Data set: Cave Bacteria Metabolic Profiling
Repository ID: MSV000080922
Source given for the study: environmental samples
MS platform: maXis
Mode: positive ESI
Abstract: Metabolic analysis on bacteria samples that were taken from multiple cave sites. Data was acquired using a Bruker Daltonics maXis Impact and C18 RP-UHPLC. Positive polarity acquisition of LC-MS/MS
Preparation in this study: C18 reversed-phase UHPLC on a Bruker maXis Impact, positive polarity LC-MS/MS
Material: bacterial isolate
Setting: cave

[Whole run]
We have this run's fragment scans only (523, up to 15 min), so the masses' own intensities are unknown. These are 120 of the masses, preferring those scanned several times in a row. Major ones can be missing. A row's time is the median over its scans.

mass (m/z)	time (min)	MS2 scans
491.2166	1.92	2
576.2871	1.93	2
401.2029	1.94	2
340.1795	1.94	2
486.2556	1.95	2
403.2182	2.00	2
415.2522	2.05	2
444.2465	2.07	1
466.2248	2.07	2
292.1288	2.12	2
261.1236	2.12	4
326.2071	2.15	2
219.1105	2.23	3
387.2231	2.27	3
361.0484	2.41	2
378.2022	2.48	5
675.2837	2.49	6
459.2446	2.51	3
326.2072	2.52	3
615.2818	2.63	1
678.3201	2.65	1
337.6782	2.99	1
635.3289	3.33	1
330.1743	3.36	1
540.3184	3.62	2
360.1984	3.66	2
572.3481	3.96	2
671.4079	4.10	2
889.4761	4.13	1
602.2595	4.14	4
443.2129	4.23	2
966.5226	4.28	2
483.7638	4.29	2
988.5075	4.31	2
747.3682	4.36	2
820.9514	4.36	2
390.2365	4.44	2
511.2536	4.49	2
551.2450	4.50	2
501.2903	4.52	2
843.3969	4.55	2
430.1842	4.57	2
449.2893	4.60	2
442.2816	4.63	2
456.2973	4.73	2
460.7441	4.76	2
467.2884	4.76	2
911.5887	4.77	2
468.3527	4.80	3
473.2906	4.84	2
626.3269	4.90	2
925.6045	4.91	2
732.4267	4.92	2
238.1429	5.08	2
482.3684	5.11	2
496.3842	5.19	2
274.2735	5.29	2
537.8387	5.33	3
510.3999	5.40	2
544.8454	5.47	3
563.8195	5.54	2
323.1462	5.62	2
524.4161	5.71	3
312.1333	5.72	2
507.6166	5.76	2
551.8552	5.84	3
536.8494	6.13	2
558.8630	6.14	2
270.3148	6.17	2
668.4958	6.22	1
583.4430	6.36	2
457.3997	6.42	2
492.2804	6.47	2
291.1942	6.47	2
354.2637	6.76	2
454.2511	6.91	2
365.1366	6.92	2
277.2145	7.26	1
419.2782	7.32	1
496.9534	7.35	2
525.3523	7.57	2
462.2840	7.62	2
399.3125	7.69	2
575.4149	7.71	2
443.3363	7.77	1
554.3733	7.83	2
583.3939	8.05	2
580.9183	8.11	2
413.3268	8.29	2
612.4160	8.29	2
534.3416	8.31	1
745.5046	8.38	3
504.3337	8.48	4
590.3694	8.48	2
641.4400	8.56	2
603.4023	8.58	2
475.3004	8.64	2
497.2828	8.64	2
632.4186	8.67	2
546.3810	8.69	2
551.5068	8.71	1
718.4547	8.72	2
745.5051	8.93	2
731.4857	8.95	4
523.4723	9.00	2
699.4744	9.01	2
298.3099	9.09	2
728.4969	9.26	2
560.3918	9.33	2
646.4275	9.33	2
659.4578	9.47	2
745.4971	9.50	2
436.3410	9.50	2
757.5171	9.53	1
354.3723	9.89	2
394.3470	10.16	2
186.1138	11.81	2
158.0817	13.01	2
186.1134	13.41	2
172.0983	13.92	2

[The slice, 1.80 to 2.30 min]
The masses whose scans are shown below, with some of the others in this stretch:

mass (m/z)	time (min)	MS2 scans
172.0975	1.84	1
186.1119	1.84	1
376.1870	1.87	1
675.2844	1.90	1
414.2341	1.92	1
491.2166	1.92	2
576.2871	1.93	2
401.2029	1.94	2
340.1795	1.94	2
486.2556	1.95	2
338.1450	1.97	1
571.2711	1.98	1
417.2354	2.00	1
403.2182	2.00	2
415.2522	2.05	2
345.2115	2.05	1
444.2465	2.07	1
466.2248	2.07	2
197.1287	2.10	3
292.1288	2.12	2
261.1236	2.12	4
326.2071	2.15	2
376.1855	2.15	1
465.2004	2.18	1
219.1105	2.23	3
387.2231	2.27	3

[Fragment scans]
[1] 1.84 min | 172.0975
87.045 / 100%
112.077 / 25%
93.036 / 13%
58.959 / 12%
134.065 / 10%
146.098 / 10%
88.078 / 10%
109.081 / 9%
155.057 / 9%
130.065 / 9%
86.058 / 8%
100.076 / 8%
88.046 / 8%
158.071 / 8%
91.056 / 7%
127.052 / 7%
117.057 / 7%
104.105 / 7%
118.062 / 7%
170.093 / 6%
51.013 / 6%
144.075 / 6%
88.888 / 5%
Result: Ion formula C8H14NO3+; adduct and structure open. This scan alone may not settle the call. Confidence 0.96.
Peak assignments:
87.045 C4H7O2+ (C4H7NO lost)
91.056 C7H7+
100.076 C5H10NO+ (C3H4O2 lost)
112.077 C6H10NO+ (C2H4O2 lost)

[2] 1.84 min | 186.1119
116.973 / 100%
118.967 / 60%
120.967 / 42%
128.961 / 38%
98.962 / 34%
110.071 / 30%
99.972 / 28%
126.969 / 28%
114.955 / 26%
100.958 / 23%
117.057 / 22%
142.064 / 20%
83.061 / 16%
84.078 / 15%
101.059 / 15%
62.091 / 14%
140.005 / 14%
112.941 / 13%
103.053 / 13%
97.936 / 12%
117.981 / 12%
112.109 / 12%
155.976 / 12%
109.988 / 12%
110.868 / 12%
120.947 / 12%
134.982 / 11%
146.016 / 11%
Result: Ion formula probably C9H16NO3+. This scan alone may not settle the call. Much of the strong signal is not assigned to this ion.

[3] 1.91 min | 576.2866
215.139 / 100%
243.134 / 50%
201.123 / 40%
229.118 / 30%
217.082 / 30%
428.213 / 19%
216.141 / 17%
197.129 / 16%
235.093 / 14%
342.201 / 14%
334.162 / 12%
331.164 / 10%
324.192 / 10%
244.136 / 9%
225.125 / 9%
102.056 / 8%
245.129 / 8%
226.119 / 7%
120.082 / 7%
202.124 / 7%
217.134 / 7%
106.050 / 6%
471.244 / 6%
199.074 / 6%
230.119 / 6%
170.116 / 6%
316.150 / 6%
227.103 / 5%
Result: C24H42N5O11+; most likely C24H41N5O11 as [M+H]+. No structure assigned. Confidence 0.97. Class: Polypeptides.
Peak assignments:
102.056 C4H8NO2+
106.050 C3H8NO3+
120.082 C8H10N+
197.129 C10H17N2O2+
201.123 C9H17N2O3+
215.139 C10H19N2O3+
217.082 C8H13N2O5+
217.134 C13H17N2O+
225.125 C11H17N2O3+
226.119 C10H16N3O3+
227.103 C10H15N2O4+
229.118 C10H17N2O4+
235.093 C8H15N2O6+
243.134 C11H19N2O4+
245.129 C14H17N2O2+
324.192 C16H26N3O4+
471.244 C21H35N4O8+

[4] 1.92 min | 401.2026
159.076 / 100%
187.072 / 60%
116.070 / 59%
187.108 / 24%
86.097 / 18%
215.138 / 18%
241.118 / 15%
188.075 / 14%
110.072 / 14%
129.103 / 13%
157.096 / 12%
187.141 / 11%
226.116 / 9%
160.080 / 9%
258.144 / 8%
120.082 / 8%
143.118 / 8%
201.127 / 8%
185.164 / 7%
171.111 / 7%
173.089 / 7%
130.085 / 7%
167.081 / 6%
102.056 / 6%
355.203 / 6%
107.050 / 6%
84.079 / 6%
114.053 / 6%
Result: C17H29N4O7+; most likely C17H28N4O7 as [M+H]+. No structure assigned. Confidence 0.94.
Peak assignments:
84.079 C5H10N+
86.097 C5H12N+
102.056 C4H8NO2+
107.050 C7H7O+
110.072 C5H8N3+
116.070 C5H10NO2+
120.082 C8H10N+
129.103 C6H13N2O+
143.118 C7H15N2O+
157.096 C7H13N2O2+
159.076 C6H11N2O3+
167.081 C8H11N2O2+
171.111 C8H15N2O2+
185.164 C10H21N2O+
187.072 C7H11N2O4+
187.108 C8H15N2O3+
201.127 C14H17O+
215.138 C10H19N2O3+
241.118 C11H17N2O4+
258.144 C11H20N3O4+

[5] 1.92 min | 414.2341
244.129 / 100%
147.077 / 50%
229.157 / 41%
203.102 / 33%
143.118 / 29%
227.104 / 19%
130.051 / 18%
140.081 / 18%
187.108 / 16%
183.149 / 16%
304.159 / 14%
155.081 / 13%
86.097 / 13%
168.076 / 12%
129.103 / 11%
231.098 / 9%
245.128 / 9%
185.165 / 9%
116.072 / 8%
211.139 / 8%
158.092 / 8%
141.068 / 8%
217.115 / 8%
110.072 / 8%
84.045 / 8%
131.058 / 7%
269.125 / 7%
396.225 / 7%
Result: Ion formula probably C18H32N5O6+. Confidence 0.60.
Peak assignments:
84.045 C4H6NO+
86.097 C5H12N+
110.072 C5H8N3+
116.072 C5H10NO2+
129.103 C6H13N2O+
130.051 C5H8NO3+
140.081 C6H10N3O+
141.068 C11H9+
143.118 C7H15N2O+
147.077 C5H11N2O3+
155.081 C7H11N2O2+
158.092 C6H12N3O2+
168.076 C7H10N3O2+
183.149 C10H19N2O+
185.165 C10H21N2O+
187.108 C8H15N2O3+
203.102 C8H15N2O4+
211.139 C6H19N4O4+
227.104 C10H15N2O4+
231.098 C9H15N2O5+
244.129 C10H18N3O4+
269.125 C11H17N4O4+
304.159 C11H22N5O5+
396.225 C18H30N5O5+ (H2O lost)

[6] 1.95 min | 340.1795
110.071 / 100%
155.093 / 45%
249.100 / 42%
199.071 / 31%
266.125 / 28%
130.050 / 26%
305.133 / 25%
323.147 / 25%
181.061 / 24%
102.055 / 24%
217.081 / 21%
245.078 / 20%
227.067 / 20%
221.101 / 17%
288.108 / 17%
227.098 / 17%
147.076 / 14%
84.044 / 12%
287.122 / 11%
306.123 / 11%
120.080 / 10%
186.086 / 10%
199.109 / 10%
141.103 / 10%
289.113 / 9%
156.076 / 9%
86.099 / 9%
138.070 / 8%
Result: Fragments with one fitting formula: 102.055 C4H8NO2+.

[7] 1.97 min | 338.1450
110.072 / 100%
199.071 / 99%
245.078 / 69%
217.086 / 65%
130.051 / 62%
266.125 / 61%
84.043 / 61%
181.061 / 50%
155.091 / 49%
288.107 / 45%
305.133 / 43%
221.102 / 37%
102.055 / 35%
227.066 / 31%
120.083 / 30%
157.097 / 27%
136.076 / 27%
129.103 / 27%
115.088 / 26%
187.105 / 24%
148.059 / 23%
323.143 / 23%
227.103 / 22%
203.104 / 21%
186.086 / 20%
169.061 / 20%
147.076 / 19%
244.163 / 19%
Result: Candidate ion formulas, none certain: C14H20N5O5+ 0.18. Fragments with one fitting formula: 115.088 C5H11N2O+, 102.055 C4H8NO2+.

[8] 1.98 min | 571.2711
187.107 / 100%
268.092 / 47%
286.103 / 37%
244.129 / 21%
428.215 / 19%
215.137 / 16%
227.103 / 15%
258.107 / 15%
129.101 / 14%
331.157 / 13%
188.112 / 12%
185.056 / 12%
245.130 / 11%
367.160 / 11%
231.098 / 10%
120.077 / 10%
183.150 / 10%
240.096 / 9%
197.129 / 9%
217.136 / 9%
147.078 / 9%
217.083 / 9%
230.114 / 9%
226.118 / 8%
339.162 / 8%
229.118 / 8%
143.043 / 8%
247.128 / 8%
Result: Ion formula probably C24H39N6O10+. This ion alone may not settle the call. Confidence 0.79.
Peak assignments:
120.077 C3H10N3O2+
147.078 C5H11N2O3+
183.150 C10H19N2O+
187.107 C8H15N2O3+
197.129 C10H17N2O2+
217.136 C13H17N2O+
226.118 C10H16N3O3+
230.114 C9H16N3O4+
244.129 C10H18N3O4+
245.130 C14H17N2O2+

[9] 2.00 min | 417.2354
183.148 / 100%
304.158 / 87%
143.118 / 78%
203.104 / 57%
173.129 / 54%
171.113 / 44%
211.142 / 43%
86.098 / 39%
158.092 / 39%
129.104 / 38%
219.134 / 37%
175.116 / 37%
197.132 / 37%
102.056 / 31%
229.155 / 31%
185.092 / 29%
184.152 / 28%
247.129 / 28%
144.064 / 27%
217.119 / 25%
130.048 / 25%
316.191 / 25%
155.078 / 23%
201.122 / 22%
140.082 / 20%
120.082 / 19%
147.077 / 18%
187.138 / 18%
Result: Ion formula probably C18H33N4O7+. This scan alone may not settle the call. Confidence 0.74.
Peak assignments:
86.098 C5H12N+
102.056 C4H8NO2+
120.082 C8H10N+
129.104 C6H13N2O+
140.082 C6H10N3O+
143.118 C7H15N2O+
147.077 C5H11N2O3+
158.092 C6H12N3O2+
171.113 C8H15N2O2+
173.129 C8H17N2O2+
183.148 C10H19N2O+
185.092 C8H13N2O3+
197.132 C15H17+
201.122 C9H17N2O3+
203.104 C8H15N2O4+
217.119 C9H17N2O4+
219.134 C9H19N2O4+
229.155 C11H21N2O3+
247.129 C10H19N2O5+
304.158 C17H22NO4+

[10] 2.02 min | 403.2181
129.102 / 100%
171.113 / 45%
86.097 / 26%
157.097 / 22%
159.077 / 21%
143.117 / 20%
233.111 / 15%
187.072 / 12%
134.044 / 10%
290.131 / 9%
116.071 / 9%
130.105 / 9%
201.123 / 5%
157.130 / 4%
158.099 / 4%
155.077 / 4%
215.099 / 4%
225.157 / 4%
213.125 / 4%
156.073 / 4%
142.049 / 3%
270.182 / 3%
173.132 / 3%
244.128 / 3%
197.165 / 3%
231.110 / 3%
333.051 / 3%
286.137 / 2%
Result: Ion formula probably C17H31N4O7+. The call may need more than this one scan. Confidence 0.52.
Peak assignments:
86.097 C5H12N+
116.071 C5H10NO2+
129.102 C6H13N2O+
134.044 C4H8NO4+
143.117 C7H15N2O+
157.097 C7H13N2O2+
159.077 C6H11N2O3+
171.113 C8H15N2O2+
187.072 C7H11N2O4+
201.123 C9H17N2O3+
233.111 C9H17N2O5+

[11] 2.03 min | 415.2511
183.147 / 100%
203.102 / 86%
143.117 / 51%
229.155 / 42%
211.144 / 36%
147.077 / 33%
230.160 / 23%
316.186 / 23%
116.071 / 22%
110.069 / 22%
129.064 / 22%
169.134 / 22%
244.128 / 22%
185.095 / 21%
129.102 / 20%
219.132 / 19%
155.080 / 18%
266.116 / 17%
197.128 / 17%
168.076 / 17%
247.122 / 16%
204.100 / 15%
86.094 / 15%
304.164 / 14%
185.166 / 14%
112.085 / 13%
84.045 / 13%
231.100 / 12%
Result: C19H35N4O6+; most likely C19H34N4O6 as [M+H]+. No structure assigned. This scan alone may not settle the call. Confidence 0.82.
Peak assignments:
84.045 C4H6NO+
116.071 C5H10NO2+
129.064 C5H9N2O2+
129.102 C6H13N2O+
143.117 C7H15N2O+
147.077 C5H11N2O3+
155.080 C7H11N2O2+
168.076 C7H10N3O2+
169.134 C9H17N2O+
183.147 C10H19N2O+
185.095 C13H13O+
185.166 C10H21N2O+
197.128 C10H17N2O2+
203.102 C8H15N2O4+
211.144 C11H19N2O2+
219.132 C9H19N2O4+
229.155 C11H21N2O3+
231.100 C9H15N2O5+
244.128 C10H18N3O4+
304.164 C16H22N3O3+
316.186 C14H26N3O5+ (C5H9NO lost)

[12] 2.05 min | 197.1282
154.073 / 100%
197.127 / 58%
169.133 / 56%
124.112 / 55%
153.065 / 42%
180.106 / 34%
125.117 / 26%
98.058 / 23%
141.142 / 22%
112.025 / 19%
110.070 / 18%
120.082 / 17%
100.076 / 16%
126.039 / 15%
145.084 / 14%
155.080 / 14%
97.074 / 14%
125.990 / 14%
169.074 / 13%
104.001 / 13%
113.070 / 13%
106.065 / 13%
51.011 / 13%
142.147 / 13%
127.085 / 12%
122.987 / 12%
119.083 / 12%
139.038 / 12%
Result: Ion formula probably C10H17N2O2+. Confidence 0.82.
Peak assignments:
97.074 C5H9N2+
100.076 C5H10NO+ (C5H7NO lost)
106.065 C7H8N+ (C3H9NO2 lost)
113.070 C5H9N2O+ (C5H8O lost)
119.083 C4H11N2O2+ (C6H6 lost)
120.082 C8H10N+ (C2H7NO2 lost)
124.112 C8H14N+ (C2H3NO2 lost)
127.085 C6H11N2O+ (C4H6O lost)
153.065 C7H9N2O2+ (C3H8 lost)
155.080 C7H11N2O2+ (C3H6 lost)
169.133 C9H17N2O+ (CO lost)
197.127 C10H17N2O2+ (precursor)

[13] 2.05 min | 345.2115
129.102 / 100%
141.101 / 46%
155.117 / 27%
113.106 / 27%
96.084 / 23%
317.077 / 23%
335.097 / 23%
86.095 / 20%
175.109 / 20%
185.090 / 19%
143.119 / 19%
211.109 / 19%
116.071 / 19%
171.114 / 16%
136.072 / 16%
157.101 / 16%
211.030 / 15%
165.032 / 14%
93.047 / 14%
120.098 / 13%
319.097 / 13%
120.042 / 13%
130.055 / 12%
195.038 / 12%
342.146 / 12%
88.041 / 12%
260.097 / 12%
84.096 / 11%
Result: Fragments with one fitting formula: 116.071 C5H10NO2+, 113.106 C6H13N2+, 88.041 C3H6NO2+.

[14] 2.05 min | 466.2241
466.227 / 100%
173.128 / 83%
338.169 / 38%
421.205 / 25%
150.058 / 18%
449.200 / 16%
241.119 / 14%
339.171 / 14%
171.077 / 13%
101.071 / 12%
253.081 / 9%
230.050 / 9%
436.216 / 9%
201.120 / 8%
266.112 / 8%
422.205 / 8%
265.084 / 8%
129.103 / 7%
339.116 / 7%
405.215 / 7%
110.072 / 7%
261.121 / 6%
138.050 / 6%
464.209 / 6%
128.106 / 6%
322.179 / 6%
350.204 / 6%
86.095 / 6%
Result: C19H33N5NaO7+; most likely C19H33N5O7 as [M+Na]+. No structure assigned. This scan alone may not settle the call. Confidence 0.71.
Peak assignments:
86.095 C5H12N+
101.071 C4H9N2O+
110.072 C5H8N3+
128.106 C7H14NO+
129.103 C6H13N2O+
201.120 C7H18N2NaO3+
322.179 C16H24N3O4+
405.215 C18H30N4NaO5+ (CH3NO2 lost)
421.205 C18H30N4NaO6+ (CH3NO lost)
436.216 C18H31N5NaO6+ (CH2O lost)
449.200 C19H30N4NaO7+ (NH3 lost)
466.227 C19H33N5NaO7+ (precursor)

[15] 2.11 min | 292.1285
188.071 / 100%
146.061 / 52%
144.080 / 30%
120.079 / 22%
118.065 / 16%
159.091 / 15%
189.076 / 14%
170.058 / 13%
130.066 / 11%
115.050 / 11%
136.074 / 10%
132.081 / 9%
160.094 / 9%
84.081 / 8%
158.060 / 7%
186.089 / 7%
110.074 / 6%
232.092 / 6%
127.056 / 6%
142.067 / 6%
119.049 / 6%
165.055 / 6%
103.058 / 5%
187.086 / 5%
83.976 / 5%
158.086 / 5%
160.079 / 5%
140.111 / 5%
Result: [M+H]+ of C14H17N3O4; a weak lead is NC(CO)C(=O)NC(Cc1c[nH]c2ccccc12)C(=O)O or something close to it. Confidence 0.64. Class: Carboxylic acids and derivatives.
Peak assignments:
84.081 C5H10N+
115.050 C4H7N2O2+
118.065 C8H8N+
119.049 C8H7O+
120.079 C8H10N+
130.066 C9H8N+
132.081 C9H10N+
136.074 C8H10NO+
142.067 C10H8N+
144.080 C10H10N+
146.061 C9H8NO+
158.060 C10H8NO+
159.091 C10H11N2+
165.055 C9H9O3+
187.086 C11H11N2O+
188.071 C11H10NO2+

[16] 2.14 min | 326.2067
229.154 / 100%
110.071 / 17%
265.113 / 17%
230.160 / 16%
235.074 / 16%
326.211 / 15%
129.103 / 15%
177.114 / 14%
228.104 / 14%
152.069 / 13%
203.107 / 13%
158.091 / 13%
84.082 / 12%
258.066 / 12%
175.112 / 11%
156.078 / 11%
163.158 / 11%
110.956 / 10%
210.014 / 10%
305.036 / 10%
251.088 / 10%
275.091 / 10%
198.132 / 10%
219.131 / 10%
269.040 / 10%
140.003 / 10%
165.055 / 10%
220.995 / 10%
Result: C16H28N3O4+; most likely C16H27N3O4 as [M+H]+. No structure assigned. This scan alone may not settle the call. Confidence 0.88.
Chance of each structure for C16H27N3O4 [M+H]+:
0.07 Pro-Pro-Ile, CCC(C)C(NC(=O)C1CCCN1C(=O)C1CCCN1)C(=O)O
0.03 Pro-Ile-Pro, CCC(C)C(NC(=O)C1CCCN1)C(=O)N1CCCC1C(=O)O
0.90 something else
Peak assignments:
84.082 C5H10N+
110.071 C5H8N3+
129.103 C6H13N2O+
152.069 C8H10NO2+
156.078 C6H10N3O2+
158.091 C6H12N3O2+
165.055 C9H9O3+
175.112 C12H15O+
203.107 C13H15O2+
229.154 C11H21N2O3+ (C5H7NO lost)
326.211 C16H28N3O4+ (precursor)

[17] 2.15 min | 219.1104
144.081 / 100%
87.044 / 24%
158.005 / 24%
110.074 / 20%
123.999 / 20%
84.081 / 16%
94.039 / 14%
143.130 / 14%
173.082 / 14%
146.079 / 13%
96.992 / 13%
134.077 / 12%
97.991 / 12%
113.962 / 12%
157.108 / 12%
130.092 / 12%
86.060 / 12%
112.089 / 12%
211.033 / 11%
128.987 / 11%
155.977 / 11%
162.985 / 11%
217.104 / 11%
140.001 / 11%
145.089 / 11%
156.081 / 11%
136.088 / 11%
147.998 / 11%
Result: C12H15N2O2+; most likely C12H14N2O2 as [M+H]+. No structure assigned. This scan alone may not settle the call. Confidence 0.75.
Peak assignments:
84.081 C5H10N+
86.060 C4H8NO+
87.044 C4H7O2+
144.081 C10H10N+ (C2H5NO2 lost)
156.081 C11H10N+ (CH5NO2 lost)

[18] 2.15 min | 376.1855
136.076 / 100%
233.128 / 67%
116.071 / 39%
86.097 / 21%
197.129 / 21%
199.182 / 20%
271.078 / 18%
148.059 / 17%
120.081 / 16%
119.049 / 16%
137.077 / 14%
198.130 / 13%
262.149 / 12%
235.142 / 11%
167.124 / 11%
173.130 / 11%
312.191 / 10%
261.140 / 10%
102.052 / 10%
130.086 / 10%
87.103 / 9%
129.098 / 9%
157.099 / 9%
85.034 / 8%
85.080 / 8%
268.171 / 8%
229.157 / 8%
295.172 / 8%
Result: [M+H]+ of C19H25N3O5; a weak lead is Pro-Tyr-Pro, O=C(NC(Cc1ccc(O)cc1)C(=O)N1CCCC1C(=O)O)C1CCCN1 or something close to it. This scan alone may not settle the call. Confidence 0.55.
Peak assignments:
86.097 C5H12N+
116.071 C5H10NO2+
119.049 C8H7O+
120.081 C8H10N+
130.086 C6H12NO2+
136.076 C8H10NO+
148.059 C5H10NO4+
157.099 C7H13N2O2+
173.130 C8H17N2O2+
197.129 C10H17N2O2+
233.128 C13H17N2O2+
261.140 C18H17N2+
268.171 C18H22NO+

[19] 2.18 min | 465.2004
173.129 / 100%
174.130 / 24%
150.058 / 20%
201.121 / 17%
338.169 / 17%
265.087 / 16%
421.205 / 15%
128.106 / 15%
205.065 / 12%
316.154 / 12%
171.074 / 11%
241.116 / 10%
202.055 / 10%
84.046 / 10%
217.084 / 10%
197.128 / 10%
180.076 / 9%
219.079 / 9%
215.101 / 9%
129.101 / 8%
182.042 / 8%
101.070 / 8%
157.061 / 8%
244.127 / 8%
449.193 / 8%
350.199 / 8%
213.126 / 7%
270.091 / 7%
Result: C21H29N4O8+; most likely C21H28N4O8 as [M+H]+. No structure assigned. This scan alone may not settle the call. Confidence 0.89.
Peak assignments:
84.046 C4H6NO+
101.070 C4H9N2O+
128.106 C7H14NO+
129.101 C6H13N2O+
157.061 C6H9N2O3+
173.129 C8H17N2O2+
180.076 C8H10N3O2+
197.128 C10H17N2O2+
202.055 C4H12NO8+
205.065 C15H9O+
244.127 C10H18N3O4+
350.199 C19H28NO5+
421.205 C20H29N4O6+ (CO2 lost)

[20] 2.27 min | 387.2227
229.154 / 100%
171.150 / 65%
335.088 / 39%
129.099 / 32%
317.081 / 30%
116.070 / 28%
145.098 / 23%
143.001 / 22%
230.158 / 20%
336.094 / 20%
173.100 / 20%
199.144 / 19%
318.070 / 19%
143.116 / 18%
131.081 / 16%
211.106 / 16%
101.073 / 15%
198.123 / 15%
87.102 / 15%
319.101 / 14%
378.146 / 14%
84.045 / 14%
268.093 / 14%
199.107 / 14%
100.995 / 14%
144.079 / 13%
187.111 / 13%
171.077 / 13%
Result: C17H31N4O6+; most likely C17H30N4O6 as [M+H]+. No structure assigned. This scan alone may not settle the call. Confidence 0.81.
Peak assignments:
84.045 C4H6NO+
101.073 C4H9N2O+
116.070 C5H10NO2+
131.081 C5H11N2O2+
144.079 C10H10N+
145.098 C6H13N2O2+
171.077 C7H11N2O3+
171.150 C9H19N2O+
198.123 C9H16N3O2+
199.107 C9H15N2O3+
199.144 C10H19N2O2+
229.154 C11H21N2O3+

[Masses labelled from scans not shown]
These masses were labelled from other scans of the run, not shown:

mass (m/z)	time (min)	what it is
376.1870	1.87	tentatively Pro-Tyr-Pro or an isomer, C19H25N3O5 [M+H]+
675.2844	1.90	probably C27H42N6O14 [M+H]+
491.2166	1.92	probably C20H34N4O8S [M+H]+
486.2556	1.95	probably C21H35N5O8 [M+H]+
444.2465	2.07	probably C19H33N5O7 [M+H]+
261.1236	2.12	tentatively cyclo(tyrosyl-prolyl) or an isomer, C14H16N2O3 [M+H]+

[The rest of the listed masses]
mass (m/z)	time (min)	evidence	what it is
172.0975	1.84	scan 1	probably C8H14NO3+
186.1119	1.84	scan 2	tentatively C9H16NO3+ (the spectrum may be mixed)
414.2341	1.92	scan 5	tentatively C18H32N5O6+
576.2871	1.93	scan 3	probably C24H41N5O11 [M+H]+
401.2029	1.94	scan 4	probably C17H28N4O7 [M+H]+
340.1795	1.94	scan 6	unknown
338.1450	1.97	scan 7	unknown
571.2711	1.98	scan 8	tentatively C24H39N6O10+
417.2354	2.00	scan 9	tentatively C18H33N4O7+
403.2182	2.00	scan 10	tentatively C17H31N4O7+
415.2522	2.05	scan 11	probably C19H34N4O6 [M+H]+
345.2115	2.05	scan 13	unknown
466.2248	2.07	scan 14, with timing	probably [M+Na]+ of the molecule that gives 444.2465 (C19H33N5O7)
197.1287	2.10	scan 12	tentatively C10H17N2O2+
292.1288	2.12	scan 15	tentatively NC(CO)C(=O)NC(Cc1c[nH]c2ccccc12)C(=O)O or an isomer, C14H17N3O4 [M+H]+
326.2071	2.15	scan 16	probably C16H27N3O4 [M+H]+
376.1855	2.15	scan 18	tentatively Pro-Tyr-Pro or an isomer, C19H25N3O5 [M+H]+
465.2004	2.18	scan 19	probably C21H28N4O8 [M+H]+
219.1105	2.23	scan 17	probably C12H14N2O2 [M+H]+
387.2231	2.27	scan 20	probably C17H30N4O6 [M+H]+

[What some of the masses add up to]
- At 2.07 min, 2 masses probably come from one molecule, C19H33N5O7: 444.2465 [M+H]+ and 466.2248 [M+Na]+.